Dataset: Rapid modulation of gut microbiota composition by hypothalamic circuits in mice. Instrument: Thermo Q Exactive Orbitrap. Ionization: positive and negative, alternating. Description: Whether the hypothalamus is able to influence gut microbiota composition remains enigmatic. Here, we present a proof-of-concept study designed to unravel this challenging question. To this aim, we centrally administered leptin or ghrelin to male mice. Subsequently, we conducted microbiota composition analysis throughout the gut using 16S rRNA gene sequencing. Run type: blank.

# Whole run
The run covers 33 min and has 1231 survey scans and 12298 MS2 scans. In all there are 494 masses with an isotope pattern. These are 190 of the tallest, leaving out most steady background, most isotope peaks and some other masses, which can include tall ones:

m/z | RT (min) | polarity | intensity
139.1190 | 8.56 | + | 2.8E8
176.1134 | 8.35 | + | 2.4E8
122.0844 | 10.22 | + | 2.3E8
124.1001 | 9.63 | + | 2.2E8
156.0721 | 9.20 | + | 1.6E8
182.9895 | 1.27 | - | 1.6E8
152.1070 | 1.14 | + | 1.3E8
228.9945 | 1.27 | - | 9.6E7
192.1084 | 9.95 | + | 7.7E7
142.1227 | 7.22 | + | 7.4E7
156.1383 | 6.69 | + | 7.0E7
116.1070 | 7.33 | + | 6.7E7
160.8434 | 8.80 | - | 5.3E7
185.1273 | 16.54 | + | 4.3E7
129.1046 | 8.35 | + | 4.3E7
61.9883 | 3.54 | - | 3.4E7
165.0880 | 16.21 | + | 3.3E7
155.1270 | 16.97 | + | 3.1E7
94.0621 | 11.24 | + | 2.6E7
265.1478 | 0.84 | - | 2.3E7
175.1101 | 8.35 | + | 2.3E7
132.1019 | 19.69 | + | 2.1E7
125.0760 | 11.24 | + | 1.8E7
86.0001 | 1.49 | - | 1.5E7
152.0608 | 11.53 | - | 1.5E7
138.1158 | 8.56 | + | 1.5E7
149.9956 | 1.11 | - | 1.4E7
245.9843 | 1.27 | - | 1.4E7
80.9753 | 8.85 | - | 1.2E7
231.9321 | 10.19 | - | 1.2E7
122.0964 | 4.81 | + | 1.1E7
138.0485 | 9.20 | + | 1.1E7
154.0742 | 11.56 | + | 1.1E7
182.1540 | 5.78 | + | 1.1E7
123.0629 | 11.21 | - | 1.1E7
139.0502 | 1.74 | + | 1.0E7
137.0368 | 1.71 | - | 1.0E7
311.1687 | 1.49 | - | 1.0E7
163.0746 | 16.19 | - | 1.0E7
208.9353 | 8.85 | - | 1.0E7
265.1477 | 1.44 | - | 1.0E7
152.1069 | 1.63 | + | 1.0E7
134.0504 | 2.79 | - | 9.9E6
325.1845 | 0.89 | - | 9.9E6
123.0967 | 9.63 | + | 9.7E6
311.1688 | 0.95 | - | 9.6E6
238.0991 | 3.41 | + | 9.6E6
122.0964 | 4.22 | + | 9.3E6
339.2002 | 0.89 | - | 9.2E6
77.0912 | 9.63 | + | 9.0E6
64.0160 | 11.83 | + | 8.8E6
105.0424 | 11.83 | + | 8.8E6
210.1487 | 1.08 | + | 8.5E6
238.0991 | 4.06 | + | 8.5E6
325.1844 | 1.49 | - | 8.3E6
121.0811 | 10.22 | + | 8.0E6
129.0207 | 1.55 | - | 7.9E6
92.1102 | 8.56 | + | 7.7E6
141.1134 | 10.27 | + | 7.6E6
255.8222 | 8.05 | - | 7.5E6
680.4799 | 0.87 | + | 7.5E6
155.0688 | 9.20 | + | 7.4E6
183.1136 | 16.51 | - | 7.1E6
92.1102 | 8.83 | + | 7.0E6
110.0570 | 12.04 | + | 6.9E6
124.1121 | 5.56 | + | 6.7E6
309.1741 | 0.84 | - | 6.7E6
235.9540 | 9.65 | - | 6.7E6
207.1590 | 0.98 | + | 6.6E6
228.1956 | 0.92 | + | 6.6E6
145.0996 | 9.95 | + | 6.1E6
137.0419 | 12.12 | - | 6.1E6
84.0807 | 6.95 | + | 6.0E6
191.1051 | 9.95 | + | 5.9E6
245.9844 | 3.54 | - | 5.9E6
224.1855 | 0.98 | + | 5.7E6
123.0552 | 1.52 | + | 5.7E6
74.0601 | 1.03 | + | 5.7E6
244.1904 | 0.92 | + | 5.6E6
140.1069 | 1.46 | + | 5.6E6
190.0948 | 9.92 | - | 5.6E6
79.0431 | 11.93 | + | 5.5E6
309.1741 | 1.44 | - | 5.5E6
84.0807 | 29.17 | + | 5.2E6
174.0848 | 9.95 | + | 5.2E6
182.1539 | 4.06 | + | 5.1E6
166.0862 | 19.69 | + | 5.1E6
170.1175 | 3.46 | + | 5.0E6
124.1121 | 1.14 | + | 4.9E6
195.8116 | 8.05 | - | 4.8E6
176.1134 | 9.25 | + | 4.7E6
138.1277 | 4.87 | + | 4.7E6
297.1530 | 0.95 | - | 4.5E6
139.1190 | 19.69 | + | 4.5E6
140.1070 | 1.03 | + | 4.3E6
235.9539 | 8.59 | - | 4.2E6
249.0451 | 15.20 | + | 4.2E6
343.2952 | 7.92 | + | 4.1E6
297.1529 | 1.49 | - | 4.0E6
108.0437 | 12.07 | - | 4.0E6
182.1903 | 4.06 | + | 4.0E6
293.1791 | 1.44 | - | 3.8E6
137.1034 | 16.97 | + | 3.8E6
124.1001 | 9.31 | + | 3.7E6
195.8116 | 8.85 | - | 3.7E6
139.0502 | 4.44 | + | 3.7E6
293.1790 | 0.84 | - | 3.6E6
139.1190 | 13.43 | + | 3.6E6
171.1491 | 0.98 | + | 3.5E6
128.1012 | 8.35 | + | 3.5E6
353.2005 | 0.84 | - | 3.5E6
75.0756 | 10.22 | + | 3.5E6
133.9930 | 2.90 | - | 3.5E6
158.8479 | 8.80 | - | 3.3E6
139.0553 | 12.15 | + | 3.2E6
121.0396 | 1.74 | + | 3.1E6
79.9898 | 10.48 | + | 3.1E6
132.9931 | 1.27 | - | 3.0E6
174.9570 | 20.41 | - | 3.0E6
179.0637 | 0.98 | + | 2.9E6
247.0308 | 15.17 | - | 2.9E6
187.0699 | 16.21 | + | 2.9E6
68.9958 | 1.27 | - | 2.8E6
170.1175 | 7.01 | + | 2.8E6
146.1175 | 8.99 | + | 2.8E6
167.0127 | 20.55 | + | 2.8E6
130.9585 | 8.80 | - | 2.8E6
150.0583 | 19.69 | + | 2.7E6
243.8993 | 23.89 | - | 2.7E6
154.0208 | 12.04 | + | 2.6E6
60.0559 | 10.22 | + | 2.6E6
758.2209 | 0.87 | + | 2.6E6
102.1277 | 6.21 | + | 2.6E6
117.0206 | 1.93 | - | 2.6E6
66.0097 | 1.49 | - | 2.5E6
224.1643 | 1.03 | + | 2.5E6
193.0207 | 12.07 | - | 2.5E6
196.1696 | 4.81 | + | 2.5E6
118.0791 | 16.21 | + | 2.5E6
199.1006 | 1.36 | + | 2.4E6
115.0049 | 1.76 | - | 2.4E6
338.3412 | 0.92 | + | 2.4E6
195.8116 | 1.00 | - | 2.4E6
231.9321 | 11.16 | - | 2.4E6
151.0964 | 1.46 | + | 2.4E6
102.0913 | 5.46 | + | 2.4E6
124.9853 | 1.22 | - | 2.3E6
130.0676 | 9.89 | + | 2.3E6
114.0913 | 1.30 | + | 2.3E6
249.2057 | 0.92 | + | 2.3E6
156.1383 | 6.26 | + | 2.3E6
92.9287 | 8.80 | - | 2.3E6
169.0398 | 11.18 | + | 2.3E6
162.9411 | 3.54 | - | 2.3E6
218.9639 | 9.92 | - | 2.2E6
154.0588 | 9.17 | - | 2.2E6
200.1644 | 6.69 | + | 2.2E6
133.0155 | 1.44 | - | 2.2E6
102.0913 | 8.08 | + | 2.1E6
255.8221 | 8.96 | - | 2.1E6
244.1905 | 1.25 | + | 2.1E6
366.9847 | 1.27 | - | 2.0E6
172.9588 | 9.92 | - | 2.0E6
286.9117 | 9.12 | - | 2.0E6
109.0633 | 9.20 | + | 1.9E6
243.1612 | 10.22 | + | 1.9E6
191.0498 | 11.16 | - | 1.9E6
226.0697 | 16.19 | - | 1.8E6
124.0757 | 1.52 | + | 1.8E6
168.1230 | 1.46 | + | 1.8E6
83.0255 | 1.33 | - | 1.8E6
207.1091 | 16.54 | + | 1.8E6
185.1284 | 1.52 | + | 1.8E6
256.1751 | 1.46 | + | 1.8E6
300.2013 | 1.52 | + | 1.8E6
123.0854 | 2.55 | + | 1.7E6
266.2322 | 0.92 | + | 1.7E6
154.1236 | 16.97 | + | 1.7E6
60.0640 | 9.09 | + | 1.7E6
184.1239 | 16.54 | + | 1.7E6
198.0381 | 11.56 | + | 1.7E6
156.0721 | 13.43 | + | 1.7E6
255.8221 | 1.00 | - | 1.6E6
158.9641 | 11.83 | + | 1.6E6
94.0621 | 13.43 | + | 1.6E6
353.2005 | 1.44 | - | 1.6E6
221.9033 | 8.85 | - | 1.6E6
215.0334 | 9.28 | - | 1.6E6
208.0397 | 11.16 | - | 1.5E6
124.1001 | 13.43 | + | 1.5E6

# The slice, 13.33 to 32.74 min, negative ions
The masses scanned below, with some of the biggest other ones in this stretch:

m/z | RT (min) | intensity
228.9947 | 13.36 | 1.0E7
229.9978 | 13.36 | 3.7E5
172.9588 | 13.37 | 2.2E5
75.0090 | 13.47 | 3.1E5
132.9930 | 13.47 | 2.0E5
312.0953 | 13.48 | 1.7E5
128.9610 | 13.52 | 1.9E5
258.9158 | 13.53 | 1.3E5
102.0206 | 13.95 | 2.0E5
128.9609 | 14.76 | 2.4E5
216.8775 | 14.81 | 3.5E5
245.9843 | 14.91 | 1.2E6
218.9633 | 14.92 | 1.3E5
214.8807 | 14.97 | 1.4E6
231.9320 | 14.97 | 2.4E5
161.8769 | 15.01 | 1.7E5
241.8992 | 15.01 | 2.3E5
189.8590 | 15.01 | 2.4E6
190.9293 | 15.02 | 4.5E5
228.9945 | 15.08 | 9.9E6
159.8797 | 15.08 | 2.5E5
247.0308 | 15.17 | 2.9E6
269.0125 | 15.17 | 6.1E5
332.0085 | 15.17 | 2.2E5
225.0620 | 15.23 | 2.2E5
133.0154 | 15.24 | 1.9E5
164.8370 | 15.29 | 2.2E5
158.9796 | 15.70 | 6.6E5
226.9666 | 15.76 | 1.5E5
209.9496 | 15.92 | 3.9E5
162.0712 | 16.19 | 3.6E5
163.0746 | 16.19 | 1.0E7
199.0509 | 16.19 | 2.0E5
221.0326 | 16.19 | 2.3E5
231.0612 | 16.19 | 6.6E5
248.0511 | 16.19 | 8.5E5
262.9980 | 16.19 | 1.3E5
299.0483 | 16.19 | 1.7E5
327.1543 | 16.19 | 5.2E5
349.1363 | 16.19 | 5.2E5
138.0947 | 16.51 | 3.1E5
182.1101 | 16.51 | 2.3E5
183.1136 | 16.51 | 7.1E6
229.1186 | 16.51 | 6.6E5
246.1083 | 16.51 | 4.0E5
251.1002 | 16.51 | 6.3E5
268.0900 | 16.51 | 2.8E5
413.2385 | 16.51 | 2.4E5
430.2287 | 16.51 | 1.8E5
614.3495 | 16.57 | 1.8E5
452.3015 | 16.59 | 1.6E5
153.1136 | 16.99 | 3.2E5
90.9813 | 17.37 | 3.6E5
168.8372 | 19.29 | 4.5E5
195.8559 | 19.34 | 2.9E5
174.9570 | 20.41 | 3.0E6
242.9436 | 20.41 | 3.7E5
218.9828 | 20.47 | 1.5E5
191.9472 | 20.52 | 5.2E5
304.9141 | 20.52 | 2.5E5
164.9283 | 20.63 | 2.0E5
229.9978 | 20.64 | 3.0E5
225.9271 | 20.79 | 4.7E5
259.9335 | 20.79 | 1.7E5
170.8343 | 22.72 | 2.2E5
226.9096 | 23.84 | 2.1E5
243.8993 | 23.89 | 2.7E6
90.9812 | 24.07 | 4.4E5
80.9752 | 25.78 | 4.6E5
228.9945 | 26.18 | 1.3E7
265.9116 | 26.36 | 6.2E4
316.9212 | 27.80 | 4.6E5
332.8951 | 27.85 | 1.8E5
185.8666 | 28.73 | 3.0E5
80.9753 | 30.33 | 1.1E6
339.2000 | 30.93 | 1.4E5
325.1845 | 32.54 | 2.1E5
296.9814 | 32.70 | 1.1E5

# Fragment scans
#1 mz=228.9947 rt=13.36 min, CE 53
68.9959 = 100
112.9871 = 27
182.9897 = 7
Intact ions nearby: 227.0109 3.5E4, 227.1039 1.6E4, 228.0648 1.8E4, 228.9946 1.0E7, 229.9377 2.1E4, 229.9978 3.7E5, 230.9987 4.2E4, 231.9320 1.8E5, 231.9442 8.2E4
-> Tentative composition C4H3F6O4-.
Assigned peaks: 182.9897 C3HF6O2- (loss of CH2O2); 68.9959 CF3-

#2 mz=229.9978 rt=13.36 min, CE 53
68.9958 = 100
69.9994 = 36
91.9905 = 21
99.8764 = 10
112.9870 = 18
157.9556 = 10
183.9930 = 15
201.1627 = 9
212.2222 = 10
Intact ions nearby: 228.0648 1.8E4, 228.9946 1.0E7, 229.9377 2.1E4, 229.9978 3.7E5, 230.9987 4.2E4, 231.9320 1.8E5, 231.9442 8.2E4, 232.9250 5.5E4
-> Tentative composition C4H3F6O4-. What was isolated is the M+1 isotope of that ion.

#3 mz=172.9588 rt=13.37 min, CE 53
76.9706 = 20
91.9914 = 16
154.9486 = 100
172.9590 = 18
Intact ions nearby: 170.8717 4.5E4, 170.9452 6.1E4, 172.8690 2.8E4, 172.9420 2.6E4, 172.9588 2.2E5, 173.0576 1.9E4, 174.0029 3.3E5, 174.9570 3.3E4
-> Tentative composition C2H5O5S2-. This ion alone may not settle the call.
Assigned peaks: 172.9590 C2H5O5S2- precursor; 154.9486 C2H3O4S2- (loss of H2O); 76.9706 CHO2S- (loss of CH4O3S)

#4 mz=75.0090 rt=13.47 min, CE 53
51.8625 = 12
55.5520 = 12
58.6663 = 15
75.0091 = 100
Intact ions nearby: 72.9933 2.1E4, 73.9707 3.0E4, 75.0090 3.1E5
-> Tentative composition C2H3O3-. May be an in-source fragment.

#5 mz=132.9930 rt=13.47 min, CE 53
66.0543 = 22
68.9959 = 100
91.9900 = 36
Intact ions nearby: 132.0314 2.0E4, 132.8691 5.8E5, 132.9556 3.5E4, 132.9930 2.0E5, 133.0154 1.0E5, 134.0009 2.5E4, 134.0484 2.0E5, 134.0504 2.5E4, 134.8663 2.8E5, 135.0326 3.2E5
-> Tentative composition C7HO3-. The spectrum may be mixed.

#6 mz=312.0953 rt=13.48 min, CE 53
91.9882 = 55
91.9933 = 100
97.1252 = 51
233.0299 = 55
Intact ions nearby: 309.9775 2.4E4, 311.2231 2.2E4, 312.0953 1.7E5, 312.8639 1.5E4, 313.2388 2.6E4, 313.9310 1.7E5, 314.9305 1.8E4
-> Tentative composition C11H14N5O6-. A better scan would help confirm this. Much of the strong signal is not assigned to this ion.

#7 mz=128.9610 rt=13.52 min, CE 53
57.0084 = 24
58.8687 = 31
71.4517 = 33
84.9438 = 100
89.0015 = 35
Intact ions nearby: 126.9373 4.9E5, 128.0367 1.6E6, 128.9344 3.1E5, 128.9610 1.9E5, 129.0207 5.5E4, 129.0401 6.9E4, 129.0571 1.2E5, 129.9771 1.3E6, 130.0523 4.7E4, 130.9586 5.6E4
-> Likely inorganic or metal-containing ion. A better scan would help confirm this. The spectrum may be mixed.

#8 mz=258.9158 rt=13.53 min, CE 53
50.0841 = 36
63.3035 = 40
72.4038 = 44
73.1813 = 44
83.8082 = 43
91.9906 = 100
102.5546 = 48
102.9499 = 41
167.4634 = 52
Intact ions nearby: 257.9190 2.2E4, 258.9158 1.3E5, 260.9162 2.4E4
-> Likely inorganic or metal-containing ion. A better scan would help confirm this.

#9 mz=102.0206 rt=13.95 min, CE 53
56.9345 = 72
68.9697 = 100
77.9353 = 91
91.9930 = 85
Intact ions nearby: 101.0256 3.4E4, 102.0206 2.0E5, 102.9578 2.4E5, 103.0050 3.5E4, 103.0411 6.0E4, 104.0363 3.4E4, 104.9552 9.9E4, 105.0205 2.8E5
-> Likely inorganic or metal-containing ion.

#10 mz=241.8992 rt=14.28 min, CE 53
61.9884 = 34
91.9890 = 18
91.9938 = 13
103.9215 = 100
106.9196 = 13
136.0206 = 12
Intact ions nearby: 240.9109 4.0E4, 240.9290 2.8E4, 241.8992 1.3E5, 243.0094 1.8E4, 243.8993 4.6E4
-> Likely inorganic or metal-containing ion. A better scan would help confirm this.

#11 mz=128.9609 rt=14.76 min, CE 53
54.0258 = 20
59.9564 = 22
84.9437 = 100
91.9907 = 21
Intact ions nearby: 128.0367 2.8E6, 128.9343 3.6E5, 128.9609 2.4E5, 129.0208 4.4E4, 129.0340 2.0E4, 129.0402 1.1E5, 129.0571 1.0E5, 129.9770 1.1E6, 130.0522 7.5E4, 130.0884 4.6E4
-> Likely inorganic or metal-containing ion. The spectrum may be mixed.

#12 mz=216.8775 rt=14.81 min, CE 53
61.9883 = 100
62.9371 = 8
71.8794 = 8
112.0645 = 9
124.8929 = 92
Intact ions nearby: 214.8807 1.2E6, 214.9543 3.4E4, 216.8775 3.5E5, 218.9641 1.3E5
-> Likely inorganic or metal-containing ion. A better scan would help confirm this.

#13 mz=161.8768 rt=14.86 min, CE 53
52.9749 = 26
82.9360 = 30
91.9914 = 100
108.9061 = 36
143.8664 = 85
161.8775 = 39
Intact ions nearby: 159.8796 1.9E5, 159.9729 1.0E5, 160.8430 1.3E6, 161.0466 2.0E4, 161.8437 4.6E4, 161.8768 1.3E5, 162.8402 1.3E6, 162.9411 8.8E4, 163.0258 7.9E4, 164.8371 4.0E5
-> Likely inorganic or metal-containing ion.

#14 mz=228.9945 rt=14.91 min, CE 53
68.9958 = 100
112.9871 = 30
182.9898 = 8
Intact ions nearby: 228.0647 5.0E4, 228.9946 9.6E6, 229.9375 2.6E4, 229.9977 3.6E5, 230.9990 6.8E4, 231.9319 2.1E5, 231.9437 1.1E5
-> Tentative composition C4H3F6O4-.
Assigned peaks: 182.9898 C3HF6O2- (loss of CH2O2); 68.9958 CF3-

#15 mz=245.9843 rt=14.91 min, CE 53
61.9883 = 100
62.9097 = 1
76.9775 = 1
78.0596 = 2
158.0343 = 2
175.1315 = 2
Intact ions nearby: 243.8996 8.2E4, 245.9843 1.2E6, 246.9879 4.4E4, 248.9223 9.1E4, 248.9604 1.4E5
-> Tentative formulas, best first: C4H9NO7PS-, score 0.24.

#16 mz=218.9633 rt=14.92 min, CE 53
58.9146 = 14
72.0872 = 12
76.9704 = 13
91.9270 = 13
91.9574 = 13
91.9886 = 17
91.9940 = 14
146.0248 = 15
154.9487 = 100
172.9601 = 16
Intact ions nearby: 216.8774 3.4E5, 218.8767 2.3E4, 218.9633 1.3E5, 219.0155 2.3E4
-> Likely inorganic or metal-containing ion.

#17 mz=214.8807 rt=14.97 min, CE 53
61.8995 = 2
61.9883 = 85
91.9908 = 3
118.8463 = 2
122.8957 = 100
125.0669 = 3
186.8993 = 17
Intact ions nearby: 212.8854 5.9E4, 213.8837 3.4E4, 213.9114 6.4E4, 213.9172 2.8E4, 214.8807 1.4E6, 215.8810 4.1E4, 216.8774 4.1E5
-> Likely inorganic or metal-containing ion.

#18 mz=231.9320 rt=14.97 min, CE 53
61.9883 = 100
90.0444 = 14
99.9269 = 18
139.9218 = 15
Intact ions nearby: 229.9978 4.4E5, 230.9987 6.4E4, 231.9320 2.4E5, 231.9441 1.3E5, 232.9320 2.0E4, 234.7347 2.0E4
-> Likely inorganic or metal-containing ion. A better scan would help confirm this.

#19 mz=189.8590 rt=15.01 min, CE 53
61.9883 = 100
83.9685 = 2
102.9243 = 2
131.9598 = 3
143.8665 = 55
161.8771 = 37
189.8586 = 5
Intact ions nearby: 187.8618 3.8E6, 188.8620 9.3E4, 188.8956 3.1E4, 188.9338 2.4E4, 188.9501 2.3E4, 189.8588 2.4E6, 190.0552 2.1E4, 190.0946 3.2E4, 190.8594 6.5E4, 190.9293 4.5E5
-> Likely inorganic or metal-containing ion. A better scan would help confirm this.

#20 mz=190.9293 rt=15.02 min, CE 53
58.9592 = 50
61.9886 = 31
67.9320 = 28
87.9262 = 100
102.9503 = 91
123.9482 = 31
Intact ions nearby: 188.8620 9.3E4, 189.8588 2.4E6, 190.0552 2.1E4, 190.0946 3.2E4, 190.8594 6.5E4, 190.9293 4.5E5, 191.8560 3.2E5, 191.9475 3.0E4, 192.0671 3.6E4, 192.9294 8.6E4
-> Likely inorganic or metal-containing ion.

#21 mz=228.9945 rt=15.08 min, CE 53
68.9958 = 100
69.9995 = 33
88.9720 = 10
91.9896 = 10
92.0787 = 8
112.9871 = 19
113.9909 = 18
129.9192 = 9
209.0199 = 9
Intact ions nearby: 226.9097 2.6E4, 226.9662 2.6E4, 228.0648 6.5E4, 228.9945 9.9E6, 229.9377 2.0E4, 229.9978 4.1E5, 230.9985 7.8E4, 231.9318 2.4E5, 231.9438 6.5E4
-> Ion formula C4H3F6O4-; adduct and structure open. Class: Organooxygen compounds. A better scan would help confirm this.
Assigned peaks: 68.9958 CF3-

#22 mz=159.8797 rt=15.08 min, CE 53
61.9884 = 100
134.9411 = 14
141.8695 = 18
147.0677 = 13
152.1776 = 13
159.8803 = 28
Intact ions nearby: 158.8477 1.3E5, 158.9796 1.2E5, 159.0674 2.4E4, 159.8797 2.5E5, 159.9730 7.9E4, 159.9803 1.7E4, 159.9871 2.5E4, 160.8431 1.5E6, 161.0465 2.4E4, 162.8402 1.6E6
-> Mass differences fit H2O to 141.8695.

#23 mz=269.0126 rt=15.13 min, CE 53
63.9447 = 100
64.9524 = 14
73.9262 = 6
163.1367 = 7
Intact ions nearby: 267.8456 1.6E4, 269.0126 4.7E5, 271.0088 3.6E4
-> Likely inorganic or metal-containing ion.

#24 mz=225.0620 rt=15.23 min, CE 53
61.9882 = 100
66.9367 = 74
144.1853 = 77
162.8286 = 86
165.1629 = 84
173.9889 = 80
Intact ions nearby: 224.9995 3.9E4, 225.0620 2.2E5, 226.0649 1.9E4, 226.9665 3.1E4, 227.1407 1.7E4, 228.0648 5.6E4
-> Tentative composition C7H13O8-. A better scan would help confirm this. Much of the strong signal is not assigned to this ion.

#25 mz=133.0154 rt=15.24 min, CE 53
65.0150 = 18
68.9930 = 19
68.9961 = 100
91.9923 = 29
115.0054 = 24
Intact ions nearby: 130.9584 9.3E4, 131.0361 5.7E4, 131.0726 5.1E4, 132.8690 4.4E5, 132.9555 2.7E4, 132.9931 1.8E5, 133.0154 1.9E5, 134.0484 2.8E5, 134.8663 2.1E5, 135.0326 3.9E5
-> Tentative composition C5HN4O-. A better scan would help confirm this. The spectrum may be mixed.

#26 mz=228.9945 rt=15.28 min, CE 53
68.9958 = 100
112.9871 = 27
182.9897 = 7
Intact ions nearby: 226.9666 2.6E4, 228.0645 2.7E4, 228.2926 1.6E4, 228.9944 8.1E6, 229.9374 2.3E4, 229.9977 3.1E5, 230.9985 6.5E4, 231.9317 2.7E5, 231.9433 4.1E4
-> Tentative composition C4H3F6O4-.
Assigned peaks: 182.9897 C3HF6O2- (loss of CH2O2); 68.9958 CF3-

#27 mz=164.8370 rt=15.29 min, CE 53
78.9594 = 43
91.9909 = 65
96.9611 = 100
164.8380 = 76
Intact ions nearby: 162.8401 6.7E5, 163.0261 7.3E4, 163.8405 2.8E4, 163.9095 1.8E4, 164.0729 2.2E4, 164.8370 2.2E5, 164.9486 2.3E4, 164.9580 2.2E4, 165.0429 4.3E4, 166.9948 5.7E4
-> Likely inorganic or metal-containing ion. A better scan would help confirm this.

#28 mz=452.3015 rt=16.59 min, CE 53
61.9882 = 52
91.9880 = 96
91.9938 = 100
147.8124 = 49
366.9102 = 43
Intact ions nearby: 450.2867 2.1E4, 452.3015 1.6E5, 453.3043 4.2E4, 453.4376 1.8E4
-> Tentative composition C25H42NO6-. Much of the strong signal is not assigned to this ion.

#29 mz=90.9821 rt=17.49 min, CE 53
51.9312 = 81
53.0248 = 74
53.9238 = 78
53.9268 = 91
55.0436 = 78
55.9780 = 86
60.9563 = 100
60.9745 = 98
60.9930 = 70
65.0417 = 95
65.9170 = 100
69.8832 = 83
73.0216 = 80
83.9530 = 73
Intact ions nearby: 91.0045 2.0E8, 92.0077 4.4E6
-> Likely inorganic or metal-containing ion. The spectrum may be mixed.

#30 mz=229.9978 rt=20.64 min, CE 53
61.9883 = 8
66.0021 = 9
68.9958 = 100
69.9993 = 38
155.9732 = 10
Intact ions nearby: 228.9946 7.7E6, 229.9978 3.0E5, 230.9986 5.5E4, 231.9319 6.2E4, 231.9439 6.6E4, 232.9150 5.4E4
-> Tentative composition C4H3F6O4-. What was isolated is the M+1 isotope of that ion.

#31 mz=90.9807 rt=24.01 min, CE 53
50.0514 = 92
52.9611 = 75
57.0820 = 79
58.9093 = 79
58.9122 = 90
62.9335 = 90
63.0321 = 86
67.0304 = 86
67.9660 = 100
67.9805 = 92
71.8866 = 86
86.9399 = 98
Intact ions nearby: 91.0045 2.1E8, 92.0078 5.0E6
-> Likely inorganic or metal-containing ion. The spectrum may be mixed.

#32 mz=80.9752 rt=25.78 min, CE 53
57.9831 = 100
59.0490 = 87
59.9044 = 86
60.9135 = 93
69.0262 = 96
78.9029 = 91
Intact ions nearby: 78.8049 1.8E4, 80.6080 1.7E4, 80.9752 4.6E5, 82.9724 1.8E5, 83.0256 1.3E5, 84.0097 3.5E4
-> Likely inorganic or metal-containing ion.

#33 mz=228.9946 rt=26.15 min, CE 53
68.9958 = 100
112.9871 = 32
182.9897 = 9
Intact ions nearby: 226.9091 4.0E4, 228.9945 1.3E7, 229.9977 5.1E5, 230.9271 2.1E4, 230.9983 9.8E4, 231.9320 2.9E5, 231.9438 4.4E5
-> Ion formula C4H3F6O4-; adduct and structure open.
Assigned peaks: 182.9897 C3HF6O2- (loss of CH2O2); 68.9958 CF3-

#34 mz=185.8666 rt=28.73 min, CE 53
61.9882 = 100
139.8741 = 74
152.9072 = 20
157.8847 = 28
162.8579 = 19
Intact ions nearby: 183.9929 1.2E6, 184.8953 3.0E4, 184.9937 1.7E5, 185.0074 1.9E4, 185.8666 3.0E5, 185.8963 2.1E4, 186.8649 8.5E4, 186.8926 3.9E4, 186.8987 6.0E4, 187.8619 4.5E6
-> Likely inorganic or metal-containing ion.

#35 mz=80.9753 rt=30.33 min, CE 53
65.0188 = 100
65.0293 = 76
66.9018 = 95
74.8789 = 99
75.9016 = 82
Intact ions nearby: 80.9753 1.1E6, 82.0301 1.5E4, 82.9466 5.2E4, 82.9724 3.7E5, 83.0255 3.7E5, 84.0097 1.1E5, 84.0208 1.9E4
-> Likely inorganic or metal-containing ion.

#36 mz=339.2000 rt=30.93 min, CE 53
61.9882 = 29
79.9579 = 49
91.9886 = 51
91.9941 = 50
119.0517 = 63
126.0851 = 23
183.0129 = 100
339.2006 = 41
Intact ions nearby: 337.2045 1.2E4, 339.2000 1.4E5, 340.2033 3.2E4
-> Tentative composition C19H31O3S-.
Assigned peaks: 339.2006 C19H31O3S- precursor; 183.0129 C8H7O3S-

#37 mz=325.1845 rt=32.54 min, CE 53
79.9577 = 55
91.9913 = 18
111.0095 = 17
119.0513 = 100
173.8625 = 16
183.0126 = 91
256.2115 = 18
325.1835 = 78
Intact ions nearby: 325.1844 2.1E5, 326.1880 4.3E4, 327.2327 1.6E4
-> Likely formula C18H30O3S ([M-H]-, ion C18H29O3S-). Class: Benzene and substituted derivatives.
Assigned peaks: 325.1835 C18H29O3S- precursor; 183.0126 C8H7O3S-; 119.0513 C8H7O-; 111.0095 C5H3O3-
Chance of each structure for C18H30O3S [M-H]-: 0.14 4-dodecan-3-ylbenzenesulfonic acid, CCCCCCCCCC(CC)c1ccc(S(=O)(=O)O)cc1; 0.05 2-dodecan-3-ylbenzenesulfonic acid, CCCCCCCCCC(CC)c1ccccc1S(=O)(=O)O; 0.05 4-dodecan-2-ylbenzenesulfonic acid, CCCCCCCCCCC(C)c1ccc(S(=O)(=O)O)cc1; 0.76 something else

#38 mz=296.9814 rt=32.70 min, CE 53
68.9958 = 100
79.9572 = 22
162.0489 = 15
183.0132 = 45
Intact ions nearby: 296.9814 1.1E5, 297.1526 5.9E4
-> Ion formula C5H4F6NaO6-; adduct and structure open. This ion alone may not settle the call.

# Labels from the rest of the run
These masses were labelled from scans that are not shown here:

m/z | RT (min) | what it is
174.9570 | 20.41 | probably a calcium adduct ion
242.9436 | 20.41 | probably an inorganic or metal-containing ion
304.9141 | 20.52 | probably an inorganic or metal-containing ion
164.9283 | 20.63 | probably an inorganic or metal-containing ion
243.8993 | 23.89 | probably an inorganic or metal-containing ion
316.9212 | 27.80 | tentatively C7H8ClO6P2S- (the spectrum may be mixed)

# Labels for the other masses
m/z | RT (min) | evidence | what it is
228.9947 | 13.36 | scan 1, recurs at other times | tentatively C4H3F6O4- (perhaps background, or a peak's tail)
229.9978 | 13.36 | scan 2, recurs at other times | perhaps an isotope peak of C4H3F6O4- (perhaps background, or a peak's tail)
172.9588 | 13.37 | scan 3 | tentatively C2H5O5S2-
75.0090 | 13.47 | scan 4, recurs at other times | tentatively C2H3O3- (perhaps background, or a peak's tail)
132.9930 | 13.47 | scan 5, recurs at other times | tentatively C7HO3- (the spectrum may be mixed) (perhaps background, or a peak's tail)
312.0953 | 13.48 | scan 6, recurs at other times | tentatively C11H14N5O6- (the spectrum may be mixed) (perhaps background, or a peak's tail)
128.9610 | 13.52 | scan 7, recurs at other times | probably an inorganic or metal-containing ion (perhaps background, or a peak's tail)
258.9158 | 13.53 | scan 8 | probably an inorganic or metal-containing ion
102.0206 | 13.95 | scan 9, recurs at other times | probably an inorganic or metal-containing ion (perhaps background, or a peak's tail)
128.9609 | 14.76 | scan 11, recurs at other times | probably an inorganic or metal-containing ion (perhaps background, or a peak's tail)
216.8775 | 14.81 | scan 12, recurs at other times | probably an inorganic or metal-containing ion (perhaps background, or a peak's tail)
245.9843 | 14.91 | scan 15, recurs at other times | unknown (perhaps background, or a peak's tail)
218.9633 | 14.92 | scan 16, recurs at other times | probably an inorganic or metal-containing ion (perhaps background, or a peak's tail)
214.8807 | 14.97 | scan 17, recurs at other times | probably an inorganic or metal-containing ion (perhaps background, or a peak's tail)
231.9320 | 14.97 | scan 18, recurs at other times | probably an inorganic or metal-containing ion (perhaps background, or a peak's tail)
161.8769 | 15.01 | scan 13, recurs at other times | probably an inorganic or metal-containing ion (perhaps background, or a peak's tail)
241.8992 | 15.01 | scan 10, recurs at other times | probably an inorganic or metal-containing ion (perhaps background, or a peak's tail)
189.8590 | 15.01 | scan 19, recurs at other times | probably an inorganic or metal-containing ion (perhaps background, or a peak's tail)
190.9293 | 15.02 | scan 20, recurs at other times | probably an inorganic or metal-containing ion (perhaps background, or a peak's tail)
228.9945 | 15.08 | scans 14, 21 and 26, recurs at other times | tentatively C4H3F6O4- (perhaps background, or a peak's tail)
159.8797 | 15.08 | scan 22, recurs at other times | unknown (perhaps background, or a peak's tail)
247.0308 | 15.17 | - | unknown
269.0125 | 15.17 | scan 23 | probably an inorganic or metal-containing ion
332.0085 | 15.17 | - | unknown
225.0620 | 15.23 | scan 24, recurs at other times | tentatively C7H13O8- (the spectrum may be mixed) (perhaps background, or a peak's tail)
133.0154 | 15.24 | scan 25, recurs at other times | tentatively C5HN4O- (the spectrum may be mixed) (perhaps background, or a peak's tail)
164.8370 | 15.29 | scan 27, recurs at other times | probably an inorganic or metal-containing ion (perhaps background, or a peak's tail)
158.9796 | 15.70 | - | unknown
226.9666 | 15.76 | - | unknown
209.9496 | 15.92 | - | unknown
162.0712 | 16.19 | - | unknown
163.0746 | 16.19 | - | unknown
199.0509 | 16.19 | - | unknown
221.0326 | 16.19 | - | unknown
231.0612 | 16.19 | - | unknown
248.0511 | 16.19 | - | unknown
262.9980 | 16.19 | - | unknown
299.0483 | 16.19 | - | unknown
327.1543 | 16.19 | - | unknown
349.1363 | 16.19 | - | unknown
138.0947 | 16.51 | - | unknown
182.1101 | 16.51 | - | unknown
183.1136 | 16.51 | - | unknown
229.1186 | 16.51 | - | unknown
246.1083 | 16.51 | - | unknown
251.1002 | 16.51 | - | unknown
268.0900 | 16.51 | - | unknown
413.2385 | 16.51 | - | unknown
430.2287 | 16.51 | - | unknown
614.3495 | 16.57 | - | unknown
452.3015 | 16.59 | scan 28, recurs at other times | tentatively C25H42NO6- (the spectrum may be mixed) (perhaps background, or a peak's tail)
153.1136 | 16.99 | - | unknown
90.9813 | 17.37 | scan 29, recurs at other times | probably an inorganic or metal-containing ion (perhaps background, or a peak's tail)
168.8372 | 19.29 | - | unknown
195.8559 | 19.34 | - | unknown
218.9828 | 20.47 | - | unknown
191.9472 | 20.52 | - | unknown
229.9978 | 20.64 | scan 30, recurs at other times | perhaps an isotope peak of C4H3F6O4- (perhaps background, or a peak's tail)
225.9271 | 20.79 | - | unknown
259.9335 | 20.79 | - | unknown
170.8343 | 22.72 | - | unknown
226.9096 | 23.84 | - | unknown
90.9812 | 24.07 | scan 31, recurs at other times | probably an inorganic or metal-containing ion (perhaps background, or a peak's tail)
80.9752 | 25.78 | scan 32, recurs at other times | probably an inorganic or metal-containing ion (perhaps background, or a peak's tail)
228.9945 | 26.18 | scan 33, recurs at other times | C4H3F6O4- (perhaps background, or a peak's tail)
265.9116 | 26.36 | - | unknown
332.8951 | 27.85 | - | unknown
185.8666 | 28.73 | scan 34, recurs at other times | probably an inorganic or metal-containing ion (perhaps background, or a peak's tail)
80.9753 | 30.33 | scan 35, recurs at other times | probably an inorganic or metal-containing ion (perhaps background, or a peak's tail)
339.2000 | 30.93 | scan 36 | tentatively C19H31O3S-
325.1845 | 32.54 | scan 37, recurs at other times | probably C18H30O3S [M-H]- (perhaps background, or a peak's tail)
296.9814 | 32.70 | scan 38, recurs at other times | probably C5H4F6NaO6- (perhaps background, or a peak's tail)